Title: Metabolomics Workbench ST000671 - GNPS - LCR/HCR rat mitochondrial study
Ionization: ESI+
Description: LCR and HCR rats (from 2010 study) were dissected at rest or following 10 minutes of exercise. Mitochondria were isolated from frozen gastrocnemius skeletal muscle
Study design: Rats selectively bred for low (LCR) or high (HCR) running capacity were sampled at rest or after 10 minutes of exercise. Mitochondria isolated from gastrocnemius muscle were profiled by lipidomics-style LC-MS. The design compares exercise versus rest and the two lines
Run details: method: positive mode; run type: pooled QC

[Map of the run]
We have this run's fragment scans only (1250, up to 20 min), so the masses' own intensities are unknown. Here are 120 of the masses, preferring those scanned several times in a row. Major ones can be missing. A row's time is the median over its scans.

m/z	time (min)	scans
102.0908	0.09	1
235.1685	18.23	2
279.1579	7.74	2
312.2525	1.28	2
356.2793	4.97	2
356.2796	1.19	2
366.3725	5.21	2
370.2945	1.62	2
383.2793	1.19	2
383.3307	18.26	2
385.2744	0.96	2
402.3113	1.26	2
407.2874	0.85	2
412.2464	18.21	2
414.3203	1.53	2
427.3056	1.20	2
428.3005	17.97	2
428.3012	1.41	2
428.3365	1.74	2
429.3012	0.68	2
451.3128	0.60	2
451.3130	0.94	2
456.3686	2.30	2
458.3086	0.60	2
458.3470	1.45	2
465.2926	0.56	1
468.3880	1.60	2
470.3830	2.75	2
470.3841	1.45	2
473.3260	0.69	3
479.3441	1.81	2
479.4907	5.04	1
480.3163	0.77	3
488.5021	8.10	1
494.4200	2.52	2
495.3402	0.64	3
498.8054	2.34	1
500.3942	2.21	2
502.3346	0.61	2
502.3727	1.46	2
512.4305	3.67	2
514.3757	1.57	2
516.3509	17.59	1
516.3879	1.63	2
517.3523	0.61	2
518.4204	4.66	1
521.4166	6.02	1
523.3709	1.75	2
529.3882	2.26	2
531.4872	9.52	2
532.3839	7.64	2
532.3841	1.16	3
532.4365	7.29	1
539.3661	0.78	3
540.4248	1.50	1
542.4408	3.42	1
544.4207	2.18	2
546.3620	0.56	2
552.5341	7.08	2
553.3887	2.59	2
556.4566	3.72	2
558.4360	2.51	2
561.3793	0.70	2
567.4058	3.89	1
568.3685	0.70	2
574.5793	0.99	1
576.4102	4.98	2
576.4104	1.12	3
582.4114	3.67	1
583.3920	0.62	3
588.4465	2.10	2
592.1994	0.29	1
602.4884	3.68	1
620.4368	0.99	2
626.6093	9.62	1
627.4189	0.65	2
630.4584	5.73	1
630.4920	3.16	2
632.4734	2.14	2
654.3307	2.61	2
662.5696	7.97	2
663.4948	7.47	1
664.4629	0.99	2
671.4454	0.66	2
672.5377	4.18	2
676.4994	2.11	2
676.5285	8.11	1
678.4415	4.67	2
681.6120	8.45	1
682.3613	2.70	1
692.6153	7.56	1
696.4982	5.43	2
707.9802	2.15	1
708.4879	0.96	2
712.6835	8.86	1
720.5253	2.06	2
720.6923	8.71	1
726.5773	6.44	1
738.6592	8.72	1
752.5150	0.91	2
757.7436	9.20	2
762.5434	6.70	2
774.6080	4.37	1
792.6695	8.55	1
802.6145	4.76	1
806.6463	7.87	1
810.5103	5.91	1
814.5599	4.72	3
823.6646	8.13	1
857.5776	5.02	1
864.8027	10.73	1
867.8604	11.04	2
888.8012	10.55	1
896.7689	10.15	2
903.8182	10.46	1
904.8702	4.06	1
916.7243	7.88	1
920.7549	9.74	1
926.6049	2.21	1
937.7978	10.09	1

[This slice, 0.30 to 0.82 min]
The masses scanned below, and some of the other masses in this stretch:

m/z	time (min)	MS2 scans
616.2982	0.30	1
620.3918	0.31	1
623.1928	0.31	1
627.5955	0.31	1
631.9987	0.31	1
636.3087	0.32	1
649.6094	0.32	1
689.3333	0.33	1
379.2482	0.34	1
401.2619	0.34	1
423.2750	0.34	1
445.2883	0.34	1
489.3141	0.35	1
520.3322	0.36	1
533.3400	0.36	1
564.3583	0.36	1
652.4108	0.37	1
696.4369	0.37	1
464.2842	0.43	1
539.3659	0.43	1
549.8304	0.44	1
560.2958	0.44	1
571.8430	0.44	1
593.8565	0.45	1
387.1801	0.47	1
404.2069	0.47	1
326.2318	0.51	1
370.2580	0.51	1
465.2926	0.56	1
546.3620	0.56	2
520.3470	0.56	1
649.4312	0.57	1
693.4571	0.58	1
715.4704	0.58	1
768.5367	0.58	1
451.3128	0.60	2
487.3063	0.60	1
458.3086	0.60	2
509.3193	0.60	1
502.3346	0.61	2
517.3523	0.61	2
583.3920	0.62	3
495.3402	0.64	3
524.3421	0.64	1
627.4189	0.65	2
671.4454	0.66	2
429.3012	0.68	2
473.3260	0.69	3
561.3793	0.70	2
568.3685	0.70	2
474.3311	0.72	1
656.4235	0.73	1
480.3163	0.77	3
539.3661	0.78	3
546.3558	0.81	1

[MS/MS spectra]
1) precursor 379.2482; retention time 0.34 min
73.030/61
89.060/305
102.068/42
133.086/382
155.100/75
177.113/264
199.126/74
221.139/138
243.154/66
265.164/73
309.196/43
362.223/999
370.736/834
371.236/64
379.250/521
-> Mass differences fit NH3 to 362.223. By mass alone: 133.086 C6H13O3+, 89.060 C4H9O2+.

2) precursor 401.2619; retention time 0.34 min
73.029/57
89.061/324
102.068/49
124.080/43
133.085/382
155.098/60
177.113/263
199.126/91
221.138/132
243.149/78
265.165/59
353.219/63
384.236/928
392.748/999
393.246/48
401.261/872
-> Mass differences fit NH3 to 384.236. By mass alone: 89.061 C4H9O2+, 73.029 C3H5O2+.

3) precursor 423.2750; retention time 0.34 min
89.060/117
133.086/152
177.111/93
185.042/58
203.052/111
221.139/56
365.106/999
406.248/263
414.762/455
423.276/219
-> Mass differences fit NH3 to 406.248. By mass alone: 89.060 C4H9O2+.

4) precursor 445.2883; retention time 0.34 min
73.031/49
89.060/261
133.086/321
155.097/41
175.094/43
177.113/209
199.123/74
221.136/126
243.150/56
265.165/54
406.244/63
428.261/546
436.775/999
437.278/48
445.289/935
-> Mass differences fit NH3 to 428.261. By mass alone: 89.060 C4H9O2+.

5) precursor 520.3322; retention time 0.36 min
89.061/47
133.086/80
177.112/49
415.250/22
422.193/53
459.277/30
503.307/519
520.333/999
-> [M+NH4]+ of C22H46O12, probably undecaethylene glycol, OCCOCCOCCOCCOCCOCCOCCOCCOCCOCCOCCO. Estimated probability 0.84. Class: Organooxygen compounds.
Chance of each structure for C22H46O12 [M+NH4]+:
  undecaethylene glycol, OCCOCCOCCOCCOCCOCCOCCOCCOCCOCCOCCO: 0.84
  other: 0.16
Peak formulas, by exact mass:
  520.333 precursor
  503.307 C22H47O12+
  177.112 C8H17O4+ from *CCOCCOCCOCCO
  133.086 C6H13O3+ from *CCOCCOCCO

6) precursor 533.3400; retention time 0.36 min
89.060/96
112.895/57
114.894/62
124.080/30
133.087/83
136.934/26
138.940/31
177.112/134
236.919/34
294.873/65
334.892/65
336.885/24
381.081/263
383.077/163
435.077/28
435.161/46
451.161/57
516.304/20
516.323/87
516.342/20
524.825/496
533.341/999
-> By mass alone: 133.087 C6H13O3+, 89.060 C4H9O2+.

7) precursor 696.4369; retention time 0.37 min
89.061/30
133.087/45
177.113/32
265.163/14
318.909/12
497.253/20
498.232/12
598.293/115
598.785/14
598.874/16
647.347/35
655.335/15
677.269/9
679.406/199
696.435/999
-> Tentative composition C30H66NO16+.

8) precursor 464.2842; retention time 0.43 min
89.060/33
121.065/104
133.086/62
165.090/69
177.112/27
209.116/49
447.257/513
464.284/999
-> [M+NH4]+ of C22H38O9, probably OCCOCCOCCOCCOCCOCCOCCOCCOc1ccccc1. Estimated probability 0.73.
Chance of each structure for C22H38O9 [M+NH4]+:
  OCCOCCOCCOCCOCCOCCOCCOCCOc1ccccc1: 0.73
  other: 0.27
Peak formulas, by exact mass:
  464.284 precursor
  447.257 C22H39O9+
  209.116 C12H17O3+ from *CCOCCOCCOc1ccccc1
  177.112 C8H17O4+ from *CCOCCOCCOCCO
  133.086 C6H13O3+ from *CCOCCOCCO
  121.065 C8H9O+ from *CCOc1ccccc1
  89.060 C4H9O2+ from *CCOCCO

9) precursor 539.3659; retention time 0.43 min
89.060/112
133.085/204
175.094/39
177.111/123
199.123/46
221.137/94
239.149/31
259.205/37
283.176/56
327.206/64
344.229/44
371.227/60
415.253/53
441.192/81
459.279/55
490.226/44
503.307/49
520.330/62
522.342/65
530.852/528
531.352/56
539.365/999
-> Mass differences fit NH3 to 522.342. By mass alone: 89.060 C4H9O2+.

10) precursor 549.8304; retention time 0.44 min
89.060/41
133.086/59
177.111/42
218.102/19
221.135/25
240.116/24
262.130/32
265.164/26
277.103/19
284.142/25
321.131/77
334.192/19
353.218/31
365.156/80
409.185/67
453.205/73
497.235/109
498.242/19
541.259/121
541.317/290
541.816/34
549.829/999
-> By mass alone: 133.086 C6H13O3+, 89.060 C4H9O2+.

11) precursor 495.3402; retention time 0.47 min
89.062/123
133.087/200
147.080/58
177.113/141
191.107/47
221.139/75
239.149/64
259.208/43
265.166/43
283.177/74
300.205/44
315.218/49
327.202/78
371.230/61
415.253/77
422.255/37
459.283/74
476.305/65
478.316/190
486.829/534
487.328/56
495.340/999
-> Mass differences fit NH3 to 478.316. By mass alone: 133.087 C6H13O3+.

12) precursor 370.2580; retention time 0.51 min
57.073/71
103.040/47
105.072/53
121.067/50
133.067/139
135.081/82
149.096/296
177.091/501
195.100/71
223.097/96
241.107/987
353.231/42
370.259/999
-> C20H36NO5+; most likely C20H32O5 as [M+NH4]+. No structure assigned. Estimated probability 0.84.
Chance of each structure for C20H32O5 [M+NH4]+:
  CC(C)(C)CC(C)(C)c1ccc(OCCOCCOCC(=O)O)cc1 (in silico): 0.13
  CCCCCC(C)(C)c1ccc(OCCOCCOCC(=O)O)cc1: 0.10
  2-[2-[2-(4-octylphenoxy)ethoxy]ethoxy]acetic acid, CCCCCCCCc1ccc(OCCOCCOCC(=O)O)cc1: 0.03
  other: 0.74
Peak formulas, by exact mass:
  370.259 precursor
  353.231 C20H33O5+
  241.107 C12H17O5+
  177.091 C11H13O2+
  149.096 C10H13O+
  135.081 C9H11O+
  103.040 C4H7O3+

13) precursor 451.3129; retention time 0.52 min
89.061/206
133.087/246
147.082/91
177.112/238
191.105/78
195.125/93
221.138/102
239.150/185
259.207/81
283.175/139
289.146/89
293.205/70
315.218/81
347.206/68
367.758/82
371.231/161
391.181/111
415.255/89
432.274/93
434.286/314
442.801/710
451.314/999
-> Mass differences fit NH3 to 434.286. By mass alone: 133.087 C6H13O3+.

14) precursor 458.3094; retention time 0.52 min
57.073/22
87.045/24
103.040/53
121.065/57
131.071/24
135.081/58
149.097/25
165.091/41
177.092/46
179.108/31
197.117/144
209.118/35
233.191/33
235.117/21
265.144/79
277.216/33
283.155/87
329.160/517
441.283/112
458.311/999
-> C24H44NO7+; most likely C24H40O7 as [M+NH4]+. No structure assigned. Estimated probability 0.80.
Chance of each structure for C24H40O7 [M+NH4]+:
  CC(C)(C)CC(C)(C)c1ccc(OCCOCCOCCOCCOCC(=O)O)cc1 (in silico): 0.12
  CCCCCC(C)(C)c1ccc(OCCOCCOCCOCCOCC(=O)O)cc1: 0.10
  other: 0.78
Peak formulas, by exact mass:
  458.311 precursor
  441.283 C24H41O7+
  329.160 C16H25O7+
  283.155 C15H23O5+
  277.216 C18H29O2+
  235.117 C10H19O6+
  233.191 C16H25O+
  209.118 C12H17O3+
  197.117 C11H17O3+
  179.108 C11H15O2+
  177.092 C11H13O2+
  165.091 C10H13O2+
  149.097 C10H13O+
  135.081 C9H11O+
  131.071 C6H11O3+
  121.065 C8H9O+
  103.040 C4H7O3+

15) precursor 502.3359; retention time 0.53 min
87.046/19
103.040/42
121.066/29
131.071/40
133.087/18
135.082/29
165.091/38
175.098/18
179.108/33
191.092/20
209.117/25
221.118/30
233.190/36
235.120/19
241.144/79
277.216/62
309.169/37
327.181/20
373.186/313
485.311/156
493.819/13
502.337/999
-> [M+NH4]+ of C26H44O8; best candidate, uncertain: CC(C)(C)CC(C)(C)c1ccc(OCCOCCOCCOCCOCCOCC(=O)O)cc1. Estimated probability 0.56. Class: Benzene and substituted derivatives.
Chance of each structure for C26H44O8 [M+NH4]+:
  CC(C)(C)CC(C)(C)c1ccc(OCCOCCOCCOCCOCCOCC(=O)O)cc1: 0.56
  CCCCCCCCc1ccc(OCCOCCOCCOCCOCCOCC(=O)O)cc1: 0.09
  CCCCCC(C)(C)c1ccc(OCCOCCOCCOCCOCCOCC(=O)O)cc1: 0.08
  other: 0.27
Peak formulas, by exact mass:
  502.337 precursor
  485.311 C26H45O8+
  373.186 C18H29O8+
  327.181 C17H27O6+
  277.216 C18H29O2+
  241.144 C13H21O4+
  233.190 C16H25O+
  221.118 C13H17O3+
  209.117 C12H17O3+
  191.092 C8H15O5+
  179.108 C11H15O2+
  175.098 C8H15O4+
  165.091 C10H13O2+
  135.082 C9H11O+
  133.087 C6H13O3+
  131.071 C6H11O3+

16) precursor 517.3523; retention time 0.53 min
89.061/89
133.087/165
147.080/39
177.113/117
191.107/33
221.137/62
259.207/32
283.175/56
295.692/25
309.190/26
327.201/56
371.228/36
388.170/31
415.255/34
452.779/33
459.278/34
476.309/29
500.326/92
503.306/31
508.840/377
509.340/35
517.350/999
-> Mass differences fit NH3 to 500.326. By mass alone: 133.087 C6H13O3+.

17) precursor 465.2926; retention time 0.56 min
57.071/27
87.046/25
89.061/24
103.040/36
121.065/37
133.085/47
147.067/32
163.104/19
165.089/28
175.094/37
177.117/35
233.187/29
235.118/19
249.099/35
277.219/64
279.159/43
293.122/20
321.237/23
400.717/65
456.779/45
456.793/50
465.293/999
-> By mass alone: 103.040 C4H7O3+.

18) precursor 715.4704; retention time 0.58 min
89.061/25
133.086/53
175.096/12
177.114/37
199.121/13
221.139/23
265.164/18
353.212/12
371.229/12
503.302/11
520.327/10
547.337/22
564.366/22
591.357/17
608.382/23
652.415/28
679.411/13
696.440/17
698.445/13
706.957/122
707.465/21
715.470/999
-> Mass differences fit NH3 to 698.445. By mass alone: 89.061 C4H9O2+.

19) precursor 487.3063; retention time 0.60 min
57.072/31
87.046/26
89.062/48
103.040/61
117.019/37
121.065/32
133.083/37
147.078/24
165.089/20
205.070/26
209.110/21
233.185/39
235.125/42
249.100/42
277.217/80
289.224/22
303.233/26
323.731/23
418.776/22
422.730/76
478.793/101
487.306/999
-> By mass alone: 121.065 C8H9O+, 117.019 C4H5O4+, 103.040 C4H7O3+.

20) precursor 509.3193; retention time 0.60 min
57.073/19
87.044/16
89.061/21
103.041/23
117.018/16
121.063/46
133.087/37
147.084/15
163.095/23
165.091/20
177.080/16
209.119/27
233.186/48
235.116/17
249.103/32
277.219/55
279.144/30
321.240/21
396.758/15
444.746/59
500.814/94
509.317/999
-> By mass alone: 133.087 C6H13O3+, 89.061 C4H9O2+, 87.044 C4H7O2+.

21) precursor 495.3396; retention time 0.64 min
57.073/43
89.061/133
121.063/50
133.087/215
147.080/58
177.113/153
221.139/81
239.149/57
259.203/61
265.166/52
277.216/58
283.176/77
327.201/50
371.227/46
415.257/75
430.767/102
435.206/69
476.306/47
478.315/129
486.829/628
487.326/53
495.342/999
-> Mass differences fit NH3 to 478.315. By mass alone: 133.087 C6H13O3+, 89.061 C4H9O2+.

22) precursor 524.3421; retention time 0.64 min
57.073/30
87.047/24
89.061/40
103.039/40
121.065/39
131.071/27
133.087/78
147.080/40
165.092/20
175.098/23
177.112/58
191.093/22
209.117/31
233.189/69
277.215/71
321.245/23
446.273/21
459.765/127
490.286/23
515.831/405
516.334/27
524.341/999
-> By mass alone: 133.087 C6H13O3+, 131.071 C6H11O3+, 103.039 C4H7O3+, 89.061 C4H9O2+.

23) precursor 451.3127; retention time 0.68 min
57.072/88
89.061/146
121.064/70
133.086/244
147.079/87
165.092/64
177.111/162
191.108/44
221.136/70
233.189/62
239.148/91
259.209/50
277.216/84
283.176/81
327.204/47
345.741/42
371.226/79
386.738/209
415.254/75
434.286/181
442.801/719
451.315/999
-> Mass differences fit NH3 to 434.286. By mass alone: 165.092 C10H13O2+.

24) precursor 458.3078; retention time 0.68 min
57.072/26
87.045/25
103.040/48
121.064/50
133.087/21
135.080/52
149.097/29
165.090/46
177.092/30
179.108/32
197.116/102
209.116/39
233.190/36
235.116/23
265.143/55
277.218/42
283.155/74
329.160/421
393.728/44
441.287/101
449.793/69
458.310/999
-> C24H44NO7+; most likely C24H40O7 as [M+NH4]+. No structure assigned. Estimated probability 0.79.
Chance of each structure for C24H40O7 [M+NH4]+:
  CC(C)(C)CC(C)(C)c1ccc(OCCOCCOCCOCCOCC(=O)O)cc1 (in silico): 0.12
  CCCCCC(C)(C)c1ccc(OCCOCCOCCOCCOCC(=O)O)cc1: 0.10
  other: 0.78
Peak formulas, by exact mass:
  458.310 precursor
  441.287 C24H41O7+
  329.160 C16H25O7+
  283.155 C15H23O5+
  235.116 C10H19O6+
  233.190 C16H25O+
  209.116 C12H17O3+
  197.116 C11H17O3+
  177.092 C11H13O2+
  165.090 C10H13O2+
  149.097 C10H13O+
  135.080 C9H11O+
  121.064 C8H9O+
  103.040 C4H7O3+

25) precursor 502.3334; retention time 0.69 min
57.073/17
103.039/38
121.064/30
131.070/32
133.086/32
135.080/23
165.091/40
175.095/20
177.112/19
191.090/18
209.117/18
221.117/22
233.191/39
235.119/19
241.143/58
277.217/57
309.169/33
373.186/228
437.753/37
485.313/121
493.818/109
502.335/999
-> [M+NH4]+ of C26H44O8; best candidate, uncertain: CC(C)(C)CC(C)(C)c1ccc(OCCOCCOCCOCCOCCOCC(=O)O)cc1. Estimated probability 0.56. Class: Benzene and substituted derivatives.
Chance of each structure for C26H44O8 [M+NH4]+:
  CC(C)(C)CC(C)(C)c1ccc(OCCOCCOCCOCCOCCOCC(=O)O)cc1: 0.56
  CCCCCCCCc1ccc(OCCOCCOCCOCCOCCOCC(=O)O)cc1: 0.09
  CCCCCC(C)(C)c1ccc(OCCOCCOCCOCCOCCOCC(=O)O)cc1: 0.08
  other: 0.27
Peak formulas, by exact mass:
  502.335 precursor
  485.313 C26H45O8+
  373.186 C18H29O8+
  277.217 C18H29O2+
  241.143 C13H21O4+
  235.119 C10H19O6+
  233.191 C16H25O+
  221.117 C13H17O3+
  209.117 C12H17O3+
  177.112 C8H17O4+
  165.091 C10H13O2+
  135.080 C9H11O+
  133.086 C6H13O3+
  131.070 C6H11O3+
  121.064 C8H9O+
  103.039 C4H7O3+

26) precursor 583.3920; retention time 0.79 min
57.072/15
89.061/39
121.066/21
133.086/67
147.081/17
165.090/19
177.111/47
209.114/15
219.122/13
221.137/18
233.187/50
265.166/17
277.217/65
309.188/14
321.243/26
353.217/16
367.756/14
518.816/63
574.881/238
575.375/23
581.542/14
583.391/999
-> By mass alone: 121.066 C8H9O+, 89.061 C4H9O2+.

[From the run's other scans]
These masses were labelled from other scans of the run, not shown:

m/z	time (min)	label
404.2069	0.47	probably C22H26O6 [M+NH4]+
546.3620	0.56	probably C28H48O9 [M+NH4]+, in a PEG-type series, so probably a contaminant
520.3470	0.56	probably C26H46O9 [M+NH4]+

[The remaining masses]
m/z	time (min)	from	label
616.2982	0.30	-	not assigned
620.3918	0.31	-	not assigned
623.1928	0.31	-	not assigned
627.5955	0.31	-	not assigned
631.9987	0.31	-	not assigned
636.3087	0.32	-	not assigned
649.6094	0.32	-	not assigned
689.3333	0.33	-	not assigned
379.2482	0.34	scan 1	not assigned
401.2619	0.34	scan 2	not assigned
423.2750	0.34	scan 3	not assigned
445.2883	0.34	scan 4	not assigned
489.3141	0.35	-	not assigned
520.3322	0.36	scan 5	likely undecaethylene glycol, C22H46O12 [M+NH4]+, usually a lab contaminant
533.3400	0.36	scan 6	not assigned
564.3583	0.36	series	likely an ethoxylated polymer, one of a series 44.026 Da apart in neutral mass
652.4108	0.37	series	likely an ethoxylated polymer, one of a series 44.026 Da apart in neutral mass
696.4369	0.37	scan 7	tentatively C30H66NO16+, in a PEG-type series, so probably a contaminant
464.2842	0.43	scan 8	likely OCCOCCOCCOCCOCCOCCOCCOCCOc1ccccc1, C22H38O9 [M+NH4]+, usually a lab contaminant
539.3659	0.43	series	likely an ethoxylated polymer, one of a series 44.026 Da apart in neutral mass
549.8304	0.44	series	likely an ethoxylated polymer, one of a series 44.026 Da apart in neutral mass
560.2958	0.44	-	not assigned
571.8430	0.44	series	likely an ethoxylated polymer, one of a series 44.026 Da apart in neutral mass
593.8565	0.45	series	likely an ethoxylated polymer, one of a series 44.026 Da apart in neutral mass
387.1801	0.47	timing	probably [M+H]+ of the molecule that gives 404.2069 (C22H26O6)
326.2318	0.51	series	likely an ethoxylated polymer, one of a series 44.026 Da apart in neutral mass
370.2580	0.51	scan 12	probably C20H32O5 [M+NH4]+, in a PEG-type series, so probably a contaminant
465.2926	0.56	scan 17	not assigned
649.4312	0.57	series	likely an ethoxylated polymer, one of a series 44.026 Da apart in neutral mass
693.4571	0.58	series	likely an ethoxylated polymer, one of a series 44.026 Da apart in neutral mass
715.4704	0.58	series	likely an ethoxylated polymer, one of a series 44.026 Da apart in neutral mass
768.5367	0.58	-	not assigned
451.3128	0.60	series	likely an ethoxylated polymer, one of a series 44.026 Da apart in neutral mass
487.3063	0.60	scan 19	not assigned
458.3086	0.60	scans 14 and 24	probably C24H40O7 [M+NH4]+, in a PEG-type series, so probably a contaminant
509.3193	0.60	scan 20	not assigned
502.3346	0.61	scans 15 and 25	tentatively CC(C)(C)CC(C)(C)c1ccc(OCCOCCOCCOCCOCCOCC(=O)O)cc1, C26H44O8 [M+NH4]+, usually a lab contaminant
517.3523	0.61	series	likely an ethoxylated polymer, one of a series 44.026 Da apart in neutral mass
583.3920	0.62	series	likely an ethoxylated polymer, one of a series 44.026 Da apart in neutral mass
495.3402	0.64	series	likely an ethoxylated polymer, one of a series 44.026 Da apart in neutral mass
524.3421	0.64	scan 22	not assigned
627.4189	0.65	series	likely an ethoxylated polymer, one of a series 44.026 Da apart in neutral mass
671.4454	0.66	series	likely an ethoxylated polymer, one of a series 44.026 Da apart in neutral mass
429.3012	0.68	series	likely an ethoxylated polymer, one of a series 44.026 Da apart in neutral mass
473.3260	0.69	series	likely an ethoxylated polymer, one of a series 44.026 Da apart in neutral mass
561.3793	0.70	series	likely an ethoxylated polymer, one of a series 44.026 Da apart in neutral mass
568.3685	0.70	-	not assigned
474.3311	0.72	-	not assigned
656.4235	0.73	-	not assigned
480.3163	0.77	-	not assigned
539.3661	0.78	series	likely an ethoxylated polymer, one of a series 44.026 Da apart in neutral mass
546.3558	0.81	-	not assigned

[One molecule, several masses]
- At 0.47 min, 2 masses probably come from one molecule, C22H26O6: 404.2069 [M+NH4]+ and 387.1801 [M+H]+.